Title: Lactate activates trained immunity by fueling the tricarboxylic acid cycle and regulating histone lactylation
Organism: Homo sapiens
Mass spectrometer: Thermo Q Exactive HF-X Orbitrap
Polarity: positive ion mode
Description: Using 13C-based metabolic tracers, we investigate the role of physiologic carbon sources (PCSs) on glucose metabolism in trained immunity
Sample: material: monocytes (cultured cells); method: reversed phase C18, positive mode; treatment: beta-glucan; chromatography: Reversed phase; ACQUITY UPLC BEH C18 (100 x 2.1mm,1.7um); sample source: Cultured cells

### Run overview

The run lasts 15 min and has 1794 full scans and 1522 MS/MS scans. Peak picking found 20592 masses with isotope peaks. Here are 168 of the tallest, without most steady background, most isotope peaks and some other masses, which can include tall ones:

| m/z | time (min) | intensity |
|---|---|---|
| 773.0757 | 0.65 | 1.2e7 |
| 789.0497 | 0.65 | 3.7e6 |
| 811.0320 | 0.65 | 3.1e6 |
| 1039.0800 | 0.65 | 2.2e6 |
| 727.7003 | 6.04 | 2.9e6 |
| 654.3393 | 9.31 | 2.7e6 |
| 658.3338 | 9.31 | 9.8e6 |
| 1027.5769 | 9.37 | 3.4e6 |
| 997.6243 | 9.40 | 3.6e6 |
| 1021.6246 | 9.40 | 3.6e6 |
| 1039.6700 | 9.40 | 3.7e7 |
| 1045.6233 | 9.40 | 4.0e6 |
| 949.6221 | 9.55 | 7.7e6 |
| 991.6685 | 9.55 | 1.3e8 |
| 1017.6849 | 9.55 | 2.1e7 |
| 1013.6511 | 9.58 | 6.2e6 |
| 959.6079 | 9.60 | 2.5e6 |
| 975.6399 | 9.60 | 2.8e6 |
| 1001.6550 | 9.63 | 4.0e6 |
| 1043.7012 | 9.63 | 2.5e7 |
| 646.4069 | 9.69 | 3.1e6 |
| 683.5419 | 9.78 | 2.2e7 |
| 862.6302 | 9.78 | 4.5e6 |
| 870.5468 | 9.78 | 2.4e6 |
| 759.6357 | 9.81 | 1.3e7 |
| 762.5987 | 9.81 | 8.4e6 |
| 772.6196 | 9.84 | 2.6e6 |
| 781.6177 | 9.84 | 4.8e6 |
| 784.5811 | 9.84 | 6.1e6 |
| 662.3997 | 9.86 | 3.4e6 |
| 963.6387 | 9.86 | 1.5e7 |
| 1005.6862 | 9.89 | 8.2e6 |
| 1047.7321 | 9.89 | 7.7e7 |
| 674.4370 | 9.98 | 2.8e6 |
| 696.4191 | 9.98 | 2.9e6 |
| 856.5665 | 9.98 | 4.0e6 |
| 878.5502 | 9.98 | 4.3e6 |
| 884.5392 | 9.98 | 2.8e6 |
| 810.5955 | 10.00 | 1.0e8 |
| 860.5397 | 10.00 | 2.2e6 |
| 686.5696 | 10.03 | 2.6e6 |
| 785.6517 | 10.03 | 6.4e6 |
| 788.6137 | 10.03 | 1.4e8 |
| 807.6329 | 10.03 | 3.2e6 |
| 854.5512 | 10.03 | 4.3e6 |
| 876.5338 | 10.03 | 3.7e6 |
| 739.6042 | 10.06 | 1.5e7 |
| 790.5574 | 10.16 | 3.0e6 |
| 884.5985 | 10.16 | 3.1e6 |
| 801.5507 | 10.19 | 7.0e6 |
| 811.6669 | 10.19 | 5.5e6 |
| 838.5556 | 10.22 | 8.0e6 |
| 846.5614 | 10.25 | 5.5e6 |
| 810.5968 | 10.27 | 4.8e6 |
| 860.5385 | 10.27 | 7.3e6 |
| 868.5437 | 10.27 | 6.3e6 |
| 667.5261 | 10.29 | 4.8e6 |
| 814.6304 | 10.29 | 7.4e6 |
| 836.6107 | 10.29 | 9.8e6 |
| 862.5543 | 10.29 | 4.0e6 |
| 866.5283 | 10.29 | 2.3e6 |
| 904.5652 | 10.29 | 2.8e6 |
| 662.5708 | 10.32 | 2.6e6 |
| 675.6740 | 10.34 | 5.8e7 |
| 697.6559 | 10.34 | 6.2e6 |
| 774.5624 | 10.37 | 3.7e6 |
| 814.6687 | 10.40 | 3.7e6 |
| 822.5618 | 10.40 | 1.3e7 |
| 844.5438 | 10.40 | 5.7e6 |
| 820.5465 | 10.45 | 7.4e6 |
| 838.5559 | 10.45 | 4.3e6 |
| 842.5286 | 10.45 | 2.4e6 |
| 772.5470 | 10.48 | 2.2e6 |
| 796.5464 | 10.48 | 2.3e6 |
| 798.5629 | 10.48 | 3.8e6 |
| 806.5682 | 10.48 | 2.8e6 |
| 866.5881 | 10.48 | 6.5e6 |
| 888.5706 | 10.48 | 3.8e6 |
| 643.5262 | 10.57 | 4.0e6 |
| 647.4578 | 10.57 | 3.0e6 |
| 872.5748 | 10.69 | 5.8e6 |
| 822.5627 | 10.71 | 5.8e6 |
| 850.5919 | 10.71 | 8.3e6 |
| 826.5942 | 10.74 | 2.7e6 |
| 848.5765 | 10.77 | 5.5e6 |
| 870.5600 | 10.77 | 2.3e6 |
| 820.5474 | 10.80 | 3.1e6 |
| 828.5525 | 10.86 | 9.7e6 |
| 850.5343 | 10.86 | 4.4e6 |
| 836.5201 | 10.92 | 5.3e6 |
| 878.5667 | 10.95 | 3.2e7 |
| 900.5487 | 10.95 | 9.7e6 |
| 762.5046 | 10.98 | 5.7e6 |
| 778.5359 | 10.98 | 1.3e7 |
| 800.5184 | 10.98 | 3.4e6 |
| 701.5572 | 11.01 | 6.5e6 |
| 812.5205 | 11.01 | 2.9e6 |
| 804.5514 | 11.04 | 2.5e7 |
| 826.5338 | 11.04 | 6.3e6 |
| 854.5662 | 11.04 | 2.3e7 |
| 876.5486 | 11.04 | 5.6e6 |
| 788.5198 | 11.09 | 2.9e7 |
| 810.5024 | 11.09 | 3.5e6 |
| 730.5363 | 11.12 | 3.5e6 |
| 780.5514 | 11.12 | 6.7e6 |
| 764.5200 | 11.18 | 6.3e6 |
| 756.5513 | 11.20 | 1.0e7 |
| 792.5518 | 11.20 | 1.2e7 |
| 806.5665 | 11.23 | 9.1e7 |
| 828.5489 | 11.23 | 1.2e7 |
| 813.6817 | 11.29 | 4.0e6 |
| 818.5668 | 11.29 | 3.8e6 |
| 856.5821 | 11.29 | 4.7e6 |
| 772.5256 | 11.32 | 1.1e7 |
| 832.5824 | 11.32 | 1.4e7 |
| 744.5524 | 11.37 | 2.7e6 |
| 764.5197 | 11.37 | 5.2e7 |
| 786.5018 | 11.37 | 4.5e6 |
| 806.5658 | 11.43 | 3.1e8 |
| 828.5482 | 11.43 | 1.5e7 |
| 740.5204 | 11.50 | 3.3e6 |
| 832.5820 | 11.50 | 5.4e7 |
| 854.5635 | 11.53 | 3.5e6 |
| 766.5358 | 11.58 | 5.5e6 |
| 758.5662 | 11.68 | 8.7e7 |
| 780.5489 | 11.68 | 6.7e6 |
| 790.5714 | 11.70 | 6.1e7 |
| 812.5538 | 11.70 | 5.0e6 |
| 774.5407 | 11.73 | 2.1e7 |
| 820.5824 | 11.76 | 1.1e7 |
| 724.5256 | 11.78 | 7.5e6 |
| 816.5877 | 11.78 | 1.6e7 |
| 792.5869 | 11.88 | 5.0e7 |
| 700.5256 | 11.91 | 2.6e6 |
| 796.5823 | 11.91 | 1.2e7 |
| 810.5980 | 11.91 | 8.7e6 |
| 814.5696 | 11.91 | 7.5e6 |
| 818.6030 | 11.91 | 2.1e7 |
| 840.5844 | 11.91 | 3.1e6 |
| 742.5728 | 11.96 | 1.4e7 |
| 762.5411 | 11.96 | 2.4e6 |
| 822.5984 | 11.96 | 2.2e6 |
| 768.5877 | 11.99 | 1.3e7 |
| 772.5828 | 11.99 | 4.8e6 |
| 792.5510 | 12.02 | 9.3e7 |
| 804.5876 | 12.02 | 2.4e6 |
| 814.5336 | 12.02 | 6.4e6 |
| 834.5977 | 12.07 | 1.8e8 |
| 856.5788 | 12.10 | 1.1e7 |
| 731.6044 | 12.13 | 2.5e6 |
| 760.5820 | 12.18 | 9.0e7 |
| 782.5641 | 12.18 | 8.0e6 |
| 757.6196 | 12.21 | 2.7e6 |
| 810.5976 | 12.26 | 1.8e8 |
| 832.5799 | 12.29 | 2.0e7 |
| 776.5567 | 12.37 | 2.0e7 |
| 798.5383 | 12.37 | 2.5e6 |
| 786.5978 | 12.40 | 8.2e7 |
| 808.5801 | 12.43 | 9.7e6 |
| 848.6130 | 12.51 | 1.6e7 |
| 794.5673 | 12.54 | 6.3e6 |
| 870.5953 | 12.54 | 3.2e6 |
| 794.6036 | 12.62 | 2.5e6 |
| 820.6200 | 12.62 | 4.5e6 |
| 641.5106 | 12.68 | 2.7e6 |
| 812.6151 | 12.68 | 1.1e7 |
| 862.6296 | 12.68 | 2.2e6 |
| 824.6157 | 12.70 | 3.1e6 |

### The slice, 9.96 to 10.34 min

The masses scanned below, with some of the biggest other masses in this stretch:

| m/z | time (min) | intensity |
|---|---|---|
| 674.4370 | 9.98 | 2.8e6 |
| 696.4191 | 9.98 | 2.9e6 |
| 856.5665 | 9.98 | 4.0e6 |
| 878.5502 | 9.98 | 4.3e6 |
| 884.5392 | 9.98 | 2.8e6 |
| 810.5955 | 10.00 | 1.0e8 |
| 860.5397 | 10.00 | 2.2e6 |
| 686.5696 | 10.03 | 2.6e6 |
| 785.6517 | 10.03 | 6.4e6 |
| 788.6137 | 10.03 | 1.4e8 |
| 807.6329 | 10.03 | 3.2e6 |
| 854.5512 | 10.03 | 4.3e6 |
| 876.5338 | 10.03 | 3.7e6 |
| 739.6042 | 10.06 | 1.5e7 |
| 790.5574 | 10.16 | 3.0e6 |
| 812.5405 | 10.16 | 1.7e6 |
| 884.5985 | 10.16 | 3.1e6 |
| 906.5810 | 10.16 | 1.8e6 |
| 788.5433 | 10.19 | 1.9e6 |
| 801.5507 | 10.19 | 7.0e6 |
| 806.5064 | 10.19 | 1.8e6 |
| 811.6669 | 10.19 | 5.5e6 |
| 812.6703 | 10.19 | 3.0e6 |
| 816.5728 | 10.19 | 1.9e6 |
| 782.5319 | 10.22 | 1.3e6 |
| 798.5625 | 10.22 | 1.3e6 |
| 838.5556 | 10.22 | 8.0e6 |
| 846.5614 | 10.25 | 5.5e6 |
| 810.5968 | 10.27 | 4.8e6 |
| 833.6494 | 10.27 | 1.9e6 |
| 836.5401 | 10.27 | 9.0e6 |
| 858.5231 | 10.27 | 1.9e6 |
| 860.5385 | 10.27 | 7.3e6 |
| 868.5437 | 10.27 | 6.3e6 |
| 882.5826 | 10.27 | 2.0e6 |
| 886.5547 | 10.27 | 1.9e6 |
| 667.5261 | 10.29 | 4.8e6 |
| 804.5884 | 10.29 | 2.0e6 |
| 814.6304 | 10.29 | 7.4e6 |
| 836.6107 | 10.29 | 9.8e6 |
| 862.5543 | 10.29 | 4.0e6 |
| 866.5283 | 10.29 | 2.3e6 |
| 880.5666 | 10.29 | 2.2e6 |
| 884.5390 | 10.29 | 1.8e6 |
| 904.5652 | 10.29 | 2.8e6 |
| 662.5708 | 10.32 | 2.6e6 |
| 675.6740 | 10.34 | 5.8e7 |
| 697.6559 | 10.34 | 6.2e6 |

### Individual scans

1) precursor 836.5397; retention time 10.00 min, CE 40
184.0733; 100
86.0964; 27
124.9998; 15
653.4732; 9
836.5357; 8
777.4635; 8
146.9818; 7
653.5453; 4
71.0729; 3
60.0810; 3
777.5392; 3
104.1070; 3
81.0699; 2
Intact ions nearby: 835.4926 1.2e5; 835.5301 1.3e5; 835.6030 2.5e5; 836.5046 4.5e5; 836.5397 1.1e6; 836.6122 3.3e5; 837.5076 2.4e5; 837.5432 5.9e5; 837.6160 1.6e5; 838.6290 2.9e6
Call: C46H79NO10P+; most likely C46H78NO10P as [M+H]+. No structure assigned. Confidence 0.91. Likely class: Glycerophospholipids. This scan alone may not settle the call.
Annotated peaks: 836.5357: C46H79NO10P+ precursor; 653.4732: C34H70O9P+; 86.0964: C5H12N+

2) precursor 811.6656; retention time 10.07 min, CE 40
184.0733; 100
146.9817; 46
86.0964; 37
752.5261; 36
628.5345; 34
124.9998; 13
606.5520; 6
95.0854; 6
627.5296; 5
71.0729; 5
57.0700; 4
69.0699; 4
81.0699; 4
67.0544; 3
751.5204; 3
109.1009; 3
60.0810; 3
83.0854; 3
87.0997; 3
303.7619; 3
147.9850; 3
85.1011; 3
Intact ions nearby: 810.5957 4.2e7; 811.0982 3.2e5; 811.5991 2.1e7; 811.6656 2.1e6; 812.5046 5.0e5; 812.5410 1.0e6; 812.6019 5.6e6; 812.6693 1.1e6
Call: Likely the lipid SM 42:3;O2 (C47H91N2O6P, [M+H]+). Confidence 0.90. The spectrum may be mixed.
Annotated peaks: 95.0854: C7H11+; 86.0964: C5H12N+; 69.0699: C5H9+; 57.0700: C4H9+

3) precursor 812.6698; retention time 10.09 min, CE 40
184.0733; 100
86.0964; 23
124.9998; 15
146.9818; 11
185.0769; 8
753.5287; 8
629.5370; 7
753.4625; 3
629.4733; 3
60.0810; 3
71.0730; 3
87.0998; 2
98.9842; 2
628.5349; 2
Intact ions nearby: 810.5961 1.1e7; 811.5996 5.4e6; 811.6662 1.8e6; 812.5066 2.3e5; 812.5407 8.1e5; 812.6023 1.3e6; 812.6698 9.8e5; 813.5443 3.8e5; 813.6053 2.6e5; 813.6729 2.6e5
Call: Likely the lipid SM 42:3;O2 (C47H91N2O6P, [M+H]+). The selected precursor is its M+1 isotope peak. Confidence 0.84. The spectrum may be mixed.

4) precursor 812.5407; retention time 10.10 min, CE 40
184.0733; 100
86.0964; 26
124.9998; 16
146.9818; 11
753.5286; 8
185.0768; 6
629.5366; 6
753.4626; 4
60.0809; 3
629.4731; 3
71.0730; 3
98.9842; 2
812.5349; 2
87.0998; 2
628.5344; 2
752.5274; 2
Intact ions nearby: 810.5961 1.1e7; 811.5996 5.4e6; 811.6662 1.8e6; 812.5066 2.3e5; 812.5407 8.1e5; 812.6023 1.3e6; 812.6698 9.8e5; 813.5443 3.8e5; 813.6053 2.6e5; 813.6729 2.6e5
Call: Ion formula probably C42H80NNaO10P+. Confidence 0.82. Likely class: Glycerophospholipids. Another ion of the same compound would help confirm this. The spectrum may be mixed.
Annotated peaks: 812.5349: C42H80NNaO10P+ precursor; 146.9818: C2H5NaO4P+; 86.0964: C5H12N+

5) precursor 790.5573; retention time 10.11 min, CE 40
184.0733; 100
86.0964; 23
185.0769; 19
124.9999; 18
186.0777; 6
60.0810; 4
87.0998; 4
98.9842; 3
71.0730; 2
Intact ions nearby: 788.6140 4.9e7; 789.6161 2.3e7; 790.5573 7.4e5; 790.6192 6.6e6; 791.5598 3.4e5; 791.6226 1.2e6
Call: Tentatively the lipid PC 34:2;O2 (C42H80NO10P, [M+H]+). Confidence 0.62. The spectrum may be mixed.
Annotated peaks: 86.0964: C5H12N+

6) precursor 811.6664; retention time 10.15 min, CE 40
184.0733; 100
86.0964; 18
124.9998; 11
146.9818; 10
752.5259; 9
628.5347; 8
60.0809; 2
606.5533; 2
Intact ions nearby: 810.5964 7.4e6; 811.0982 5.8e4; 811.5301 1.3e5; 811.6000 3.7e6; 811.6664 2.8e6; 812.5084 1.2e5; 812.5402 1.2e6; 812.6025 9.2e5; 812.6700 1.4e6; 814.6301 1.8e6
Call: Likely the lipid SM 42:3;O2 (C47H91N2O6P, [M+H]+). Confidence 0.76. The spectrum may be mixed.
Annotated peaks: 86.0964: C5H12N+

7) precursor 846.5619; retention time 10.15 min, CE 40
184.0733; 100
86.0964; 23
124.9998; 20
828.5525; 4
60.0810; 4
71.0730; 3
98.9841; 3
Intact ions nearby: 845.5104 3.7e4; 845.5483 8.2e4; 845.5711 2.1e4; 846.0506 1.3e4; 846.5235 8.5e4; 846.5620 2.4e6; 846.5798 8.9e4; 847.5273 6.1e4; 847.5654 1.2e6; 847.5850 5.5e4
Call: Tentatively the lipid PC 40:7;O2 (C48H82NO10P, [M+H-H2O]+). Confidence 0.67.
Annotated peaks: 828.5525: C48H79NO8P+ (loss of H2O); 86.0964: C5H12N+

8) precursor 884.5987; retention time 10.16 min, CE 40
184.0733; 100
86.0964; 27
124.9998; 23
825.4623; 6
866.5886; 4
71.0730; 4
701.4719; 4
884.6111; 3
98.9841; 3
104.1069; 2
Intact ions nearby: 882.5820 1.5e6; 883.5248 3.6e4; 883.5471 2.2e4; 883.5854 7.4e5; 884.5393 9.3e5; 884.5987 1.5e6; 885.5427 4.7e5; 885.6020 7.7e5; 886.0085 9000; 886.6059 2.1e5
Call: Tentatively CCCCCC=CCC=CCCCCCCCCCC(=O)OC(COC(=O)CCCCCCC1C(O)CC(=O)C1C=CC(O)CCCCC)COP(=O)([O-])OCC[N+](C)(C)C or a related isomer (C48H86NO11P, [M+H]+). Confidence 0.51.
Annotated peaks: 884.6111: C48H87NO11P+ precursor; 866.5886: C48H85NO10P+ (loss of H2O); 86.0964: C5H12N+

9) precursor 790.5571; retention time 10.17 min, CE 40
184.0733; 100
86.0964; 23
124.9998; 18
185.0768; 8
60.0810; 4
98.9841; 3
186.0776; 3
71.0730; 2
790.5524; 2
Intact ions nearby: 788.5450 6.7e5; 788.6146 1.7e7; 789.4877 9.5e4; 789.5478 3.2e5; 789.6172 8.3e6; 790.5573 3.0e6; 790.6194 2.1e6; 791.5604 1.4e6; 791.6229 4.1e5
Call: Tentatively the lipid PC 34:2;O2 (C42H80NO10P, [M+H]+). Confidence 0.63.
Annotated peaks: 790.5524: C42H81NO10P+ precursor; 86.0964: C5H12N+

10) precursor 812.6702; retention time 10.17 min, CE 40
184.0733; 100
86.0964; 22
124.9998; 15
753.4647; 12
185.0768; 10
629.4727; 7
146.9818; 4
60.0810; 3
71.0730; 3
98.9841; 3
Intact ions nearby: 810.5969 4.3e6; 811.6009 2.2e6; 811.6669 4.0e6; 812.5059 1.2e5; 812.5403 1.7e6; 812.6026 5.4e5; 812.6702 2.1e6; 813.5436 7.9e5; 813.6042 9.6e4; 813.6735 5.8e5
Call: Likely the lipid SM 42:3;O2 (C47H91N2O6P, [M+H]+). The selected precursor is its M+1 isotope peak. Confidence 0.72. The spectrum may be mixed.

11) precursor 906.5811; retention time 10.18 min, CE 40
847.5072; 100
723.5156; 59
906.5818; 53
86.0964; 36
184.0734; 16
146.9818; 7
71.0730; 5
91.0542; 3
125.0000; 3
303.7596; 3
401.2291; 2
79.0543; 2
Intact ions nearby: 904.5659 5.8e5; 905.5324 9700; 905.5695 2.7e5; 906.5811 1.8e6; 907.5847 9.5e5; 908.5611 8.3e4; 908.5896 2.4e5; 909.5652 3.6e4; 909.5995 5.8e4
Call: Comes out with scan 8, and together they fit one molecule, C48H86NO11P, as [M+H]+ there and [M+Na]+ here. So this ion is probably C48H86NNaO11P+.
Annotated peaks: 906.5818: C48H86NNaO11P+ precursor; 847.5072: C45H77NaO11P+ (loss of C3H9N); 146.9818: C2H5NaO4P+; 86.0964: C5H12N+

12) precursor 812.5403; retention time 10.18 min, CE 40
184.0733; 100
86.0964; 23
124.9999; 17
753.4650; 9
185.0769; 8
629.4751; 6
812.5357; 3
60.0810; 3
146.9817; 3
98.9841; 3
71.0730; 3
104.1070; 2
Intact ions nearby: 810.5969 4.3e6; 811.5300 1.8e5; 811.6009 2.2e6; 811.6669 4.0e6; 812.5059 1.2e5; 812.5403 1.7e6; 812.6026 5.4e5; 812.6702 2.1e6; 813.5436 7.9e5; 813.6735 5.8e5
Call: Appears at about the same time as scan 5, and together they fit one molecule, C42H80NO10P, as [M+H]+ there and [M+Na]+ here. The ion is then C42H80NNaO10P+.
Annotated peaks: 812.5357: C42H80NNaO10P+ precursor; 753.4650: C39H71NaO10P+ (loss of C3H9N); 86.0964: C5H12N+

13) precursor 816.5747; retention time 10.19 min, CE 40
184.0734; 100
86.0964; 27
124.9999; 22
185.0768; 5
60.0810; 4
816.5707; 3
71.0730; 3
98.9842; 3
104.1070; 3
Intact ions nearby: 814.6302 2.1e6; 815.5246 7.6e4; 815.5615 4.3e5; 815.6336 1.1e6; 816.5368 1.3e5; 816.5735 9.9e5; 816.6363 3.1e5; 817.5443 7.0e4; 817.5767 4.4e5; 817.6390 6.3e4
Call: Ion formula probably C44H83NO10P+. Confidence 0.81. Likely class: Glycerophospholipids.
Annotated peaks: 816.5707: C44H83NO10P+ precursor; 86.0964: C5H12N+; 60.0810: C3H10N+

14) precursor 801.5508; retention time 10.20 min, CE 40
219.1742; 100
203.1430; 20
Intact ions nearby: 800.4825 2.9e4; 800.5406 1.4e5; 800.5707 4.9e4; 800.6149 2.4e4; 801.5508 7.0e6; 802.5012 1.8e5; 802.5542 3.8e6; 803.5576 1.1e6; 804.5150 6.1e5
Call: C48H69N3O6, seen as [M+NH4]+. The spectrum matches Irganox 3114, CC(C)(C)c1cc(Cn2c(=O)n(Cc3cc(C(C)(C)C)c(O)c(C(C)(C)C)c3)c(=O)n(Cc3cc(C(C)(C)C)c(O)c(C(C)(C)C)c3)c2=O)cc(C(C)(C)C)c1O (MSI level 2). Stereochemistry is not determined.
Annotated peaks: 219.1742: C15H23O+; 203.1430: C14H19O+

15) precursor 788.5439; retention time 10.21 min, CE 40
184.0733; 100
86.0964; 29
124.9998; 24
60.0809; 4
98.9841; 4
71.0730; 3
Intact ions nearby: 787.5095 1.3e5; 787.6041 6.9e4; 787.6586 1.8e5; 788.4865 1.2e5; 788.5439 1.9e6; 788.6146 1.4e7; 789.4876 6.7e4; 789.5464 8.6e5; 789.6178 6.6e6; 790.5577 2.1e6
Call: Likely the lipid PS 36:2 (C42H78NO10P, [M+H]+). Confidence 0.84. The spectrum may be mixed.
Annotated peaks: 86.0964: C5H12N+

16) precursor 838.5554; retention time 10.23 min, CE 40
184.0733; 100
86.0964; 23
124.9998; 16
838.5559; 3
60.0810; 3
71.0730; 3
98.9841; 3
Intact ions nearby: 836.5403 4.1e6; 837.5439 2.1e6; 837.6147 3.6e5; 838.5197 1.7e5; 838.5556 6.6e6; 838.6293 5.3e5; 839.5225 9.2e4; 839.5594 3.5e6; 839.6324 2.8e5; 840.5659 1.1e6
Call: Comes out with scan 13, and together they fit one molecule, C44H82NO10P, as [M+H]+ there and [M+Na]+ here. So this ion is probably C44H82NNaO10P+.
Annotated peaks: 838.5559: C44H82NNaO10P+ precursor; 86.0964: C5H12N+

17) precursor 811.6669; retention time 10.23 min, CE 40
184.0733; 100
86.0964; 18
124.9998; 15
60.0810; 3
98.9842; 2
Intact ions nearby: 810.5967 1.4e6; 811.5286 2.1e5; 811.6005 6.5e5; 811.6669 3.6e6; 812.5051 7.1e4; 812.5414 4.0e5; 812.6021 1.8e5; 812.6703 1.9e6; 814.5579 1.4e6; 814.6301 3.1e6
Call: [M+H]+ of SM 42:3;O2, C47H91N2O6P (rule-based lipid annotation). Only the total of carbons and double bonds is known.
Annotated peaks: 86.0964: C5H12N+

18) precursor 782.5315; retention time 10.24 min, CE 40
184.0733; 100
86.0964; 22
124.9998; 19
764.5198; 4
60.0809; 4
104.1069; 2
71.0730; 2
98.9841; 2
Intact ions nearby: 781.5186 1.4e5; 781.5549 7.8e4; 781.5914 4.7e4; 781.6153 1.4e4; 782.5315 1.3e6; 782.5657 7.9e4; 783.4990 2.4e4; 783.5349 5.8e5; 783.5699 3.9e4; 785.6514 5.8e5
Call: Ion formula probably C43H77NO9P+.
Annotated peaks: 764.5198: C43H75NO8P+ (loss of H2O); 86.0964: C5H12N+

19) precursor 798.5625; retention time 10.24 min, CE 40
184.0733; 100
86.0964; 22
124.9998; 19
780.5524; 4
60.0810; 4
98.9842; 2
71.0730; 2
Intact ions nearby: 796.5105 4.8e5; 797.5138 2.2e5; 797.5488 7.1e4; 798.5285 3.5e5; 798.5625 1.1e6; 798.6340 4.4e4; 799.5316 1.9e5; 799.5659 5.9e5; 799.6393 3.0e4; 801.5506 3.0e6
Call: Elutes with scan 13, and the two masses fit one molecule, C44H82NO10P, as [M+H]+ there and [M+H-H2O]+ here. Going by this scan only: Lipid PC 36:4;O (C44H80NO9P, [M+H]+); chains and positions are not fixed. Confidence 0.96.
Annotated peaks: 780.5524: C44H79NO8P+ (loss of H2O); 86.0964: C5H12N+

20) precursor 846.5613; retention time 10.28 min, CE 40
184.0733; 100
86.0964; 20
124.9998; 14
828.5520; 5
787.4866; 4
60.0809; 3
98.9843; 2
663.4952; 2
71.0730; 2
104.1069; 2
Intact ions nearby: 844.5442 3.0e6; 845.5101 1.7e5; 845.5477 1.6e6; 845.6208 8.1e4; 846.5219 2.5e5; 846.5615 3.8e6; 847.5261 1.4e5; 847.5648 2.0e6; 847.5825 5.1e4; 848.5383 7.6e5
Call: Tentatively the lipid PC 40:7;O2 (C48H82NO10P, [M+H-H2O]+). Confidence 0.67.
Annotated peaks: 828.5520: C48H79NO8P+ (loss of H2O); 86.0964: C5H12N+

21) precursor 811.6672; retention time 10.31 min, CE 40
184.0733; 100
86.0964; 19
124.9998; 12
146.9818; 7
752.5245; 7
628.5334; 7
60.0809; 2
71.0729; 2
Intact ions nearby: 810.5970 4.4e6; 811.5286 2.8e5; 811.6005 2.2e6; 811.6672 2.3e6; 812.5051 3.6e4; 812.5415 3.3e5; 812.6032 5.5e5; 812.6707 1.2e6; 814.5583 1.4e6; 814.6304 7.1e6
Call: Likely the lipid SM 42:3;O2 (C47H91N2O6P, [M+H]+). Confidence 0.77. The spectrum may be mixed.
Annotated peaks: 86.0964: C5H12N+

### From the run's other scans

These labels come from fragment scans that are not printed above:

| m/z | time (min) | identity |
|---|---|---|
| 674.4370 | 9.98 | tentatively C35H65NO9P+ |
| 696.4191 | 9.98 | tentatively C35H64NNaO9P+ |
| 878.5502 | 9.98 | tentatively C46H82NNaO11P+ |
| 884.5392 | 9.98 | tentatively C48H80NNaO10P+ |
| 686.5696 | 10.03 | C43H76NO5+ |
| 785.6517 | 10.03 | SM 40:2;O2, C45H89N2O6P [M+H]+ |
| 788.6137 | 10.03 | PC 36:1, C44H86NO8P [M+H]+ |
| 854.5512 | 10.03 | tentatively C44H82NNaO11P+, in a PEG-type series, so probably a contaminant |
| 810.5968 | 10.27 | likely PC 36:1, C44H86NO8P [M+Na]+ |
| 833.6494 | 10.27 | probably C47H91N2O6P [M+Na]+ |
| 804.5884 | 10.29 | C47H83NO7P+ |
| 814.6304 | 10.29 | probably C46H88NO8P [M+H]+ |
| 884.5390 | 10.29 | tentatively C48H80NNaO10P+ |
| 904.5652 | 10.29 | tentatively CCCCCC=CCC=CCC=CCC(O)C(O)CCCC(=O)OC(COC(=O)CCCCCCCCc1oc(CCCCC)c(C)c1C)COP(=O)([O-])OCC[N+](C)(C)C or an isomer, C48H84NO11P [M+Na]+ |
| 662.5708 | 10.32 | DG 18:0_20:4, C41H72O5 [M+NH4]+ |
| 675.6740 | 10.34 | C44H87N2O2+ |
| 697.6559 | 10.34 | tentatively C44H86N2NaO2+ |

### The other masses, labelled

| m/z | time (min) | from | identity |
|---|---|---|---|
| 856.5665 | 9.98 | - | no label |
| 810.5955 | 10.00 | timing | probably [M+Na]+ of the molecule that gives 788.6137 (PC 36:1) |
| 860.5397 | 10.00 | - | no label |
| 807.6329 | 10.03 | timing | probably [M+Na]+ of the molecule that gives 785.6517 (SM 40:2;O2) |
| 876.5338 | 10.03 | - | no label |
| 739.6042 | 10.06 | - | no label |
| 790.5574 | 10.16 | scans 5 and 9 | tentatively PC 34:2;O2, C42H80NO10P [M+H]+ (the spectrum may be mixed) |
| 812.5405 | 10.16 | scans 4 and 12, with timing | probably [M+Na]+ of the molecule that gives 790.5574 (tentatively PC 34:2;O2) |
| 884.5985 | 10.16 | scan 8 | tentatively CCCCCC=CCC=CCCCCCCCCCC(=O)OC(COC(=O)CCCCCCC1C(O)CC(=O)C1C=CC(O)CCCCC)COP(=O)([O-])OCC[N+](C)(C)C or an isomer, C48H86NO11P [M+H]+ |
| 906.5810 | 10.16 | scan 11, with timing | probably [M+Na]+ of the molecule that gives 884.5985 (C48H86NO11P) |
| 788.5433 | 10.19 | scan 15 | likely PS 36:2, C42H78NO10P [M+H]+ (the spectrum may be mixed) |
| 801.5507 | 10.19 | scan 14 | putatively Irganox 3114, C48H69N3O6 [M+NH4]+, usually a lab contaminant |
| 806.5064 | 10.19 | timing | probably [M+Na]+ of the molecule that gives 801.5507 (putatively Irganox 3114), usually a lab contaminant |
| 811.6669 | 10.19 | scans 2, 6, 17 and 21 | likely SM 42:3;O2, C47H91N2O6P [M+H]+ (the spectrum may be mixed) |
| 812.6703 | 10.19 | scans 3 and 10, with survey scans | probably an isotope peak of 811.6669 |
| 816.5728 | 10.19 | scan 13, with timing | probably [M+H]+ of the molecule that gives 838.5556 (tentatively C44H82NO10P), in a PEG-type series, so probably a contaminant |
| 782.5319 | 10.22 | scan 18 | tentatively C43H77NO9P+ |
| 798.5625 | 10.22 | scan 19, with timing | PC 36:4;O, C44H80NO9P [M+H]+, though it may just be [M+H-H2O]+ of the molecule that gives 838.5556 (tentatively C44H82NO10P) |
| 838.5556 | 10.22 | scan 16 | tentatively C44H82NNaO10P+, which with 816.5728 fits [M+Na]+ of C44H82NO10P, in a PEG-type series, so probably a contaminant |
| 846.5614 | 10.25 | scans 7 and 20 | tentatively PC 40:7;O2, C48H82NO10P [M+H-H2O]+ |
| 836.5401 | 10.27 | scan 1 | probably C46H78NO10P [M+H]+ |
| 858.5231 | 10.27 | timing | probably [M+Na]+ of the molecule that gives 836.5401 (C46H78NO10P) |
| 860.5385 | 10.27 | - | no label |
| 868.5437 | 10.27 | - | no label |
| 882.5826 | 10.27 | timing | probably [M+H]+ of the molecule that gives 904.5652 (C48H84NO11P) |
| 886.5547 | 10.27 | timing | probably [M+Na]+ of the molecule that gives 846.5614 (tentatively PC 40:7;O2) |
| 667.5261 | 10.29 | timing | probably [M+Na]+ of the molecule that gives 662.5708 (DG 18:0_20:4) |
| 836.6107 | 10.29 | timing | probably [M+Na]+ of the molecule that gives 814.6304 (C46H88NO8P) |
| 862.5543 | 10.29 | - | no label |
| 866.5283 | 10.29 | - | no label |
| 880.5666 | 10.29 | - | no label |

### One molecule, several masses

- At 10.03 min, 2 masses probably come from one molecule, PC 36:1 (C44H86NO8P): 788.6137 [M+H]+ and 810.5955 [M+Na]+.
- At 10.03 min, 2 masses probably come from one molecule, SM 40:2;O2 (C45H89N2O6P): 785.6517 [M+H]+ and 807.6329 [M+Na]+.
- At 10.16 min, 2 masses probably come from one molecule, tentatively CCCCCC=CCC=CCCCCCCCCCC(=O)OC(COC(=O)CCCCCCC1C(O)CC(=O)C1C=CC(O)CCCCC)COP(=O)([O-])OCC[N+](C)(C)C or an isomer (C48H86NO11P): 884.5985 [M+H]+ and 906.5810 [M+Na]+.
- At 10.16 min, 2 masses probably come from one molecule, tentatively PC 34:2;O2 (C42H80NO10P): 790.5574 [M+H]+ and 812.5405 [M+Na]+.
- At 10.19 min, 2 masses probably come from one molecule, putatively Irganox 3114 (C48H69N3O6), usually a lab contaminant: 801.5507 [M+NH4]+ and 806.5064 [M+Na]+.
- At 10.22 min, 2 masses probably come from one molecule, C44H82NO10P, in a PEG-type series, so probably a contaminant: 838.5556 [M+Na]+ and 816.5728 [M+H]+.
- At 10.25 min, 2 masses probably come from one molecule, tentatively PC 40:7;O2 (C48H82NO10P): 846.5614 [M+H-H2O]+ and 886.5547 [M+Na]+.
- At 10.27 min, 2 masses probably come from one molecule, C46H78NO10P: 836.5401 [M+H]+ and 858.5231 [M+Na]+.
- At 10.29 min, 2 masses probably come from one molecule, tentatively CCCCCC=CCC=CCC=CCC(O)C(O)CCCC(=O)OC(COC(=O)CCCCCCCCc1oc(CCCCC)c(C)c1C)COP(=O)([O-])OCC[N+](C)(C)C or an isomer (C48H84NO11P): 904.5652 [M+Na]+ and 882.5826 [M+H]+.
- At 10.29 min, 2 masses probably come from one molecule, C46H88NO8P: 814.6304 [M+H]+ and 836.6107 [M+Na]+.
- At 10.32 min, 2 masses probably come from one molecule, DG 18:0_20:4 (C41H72O5): 662.5708 [M+NH4]+ and 667.5261 [M+Na]+.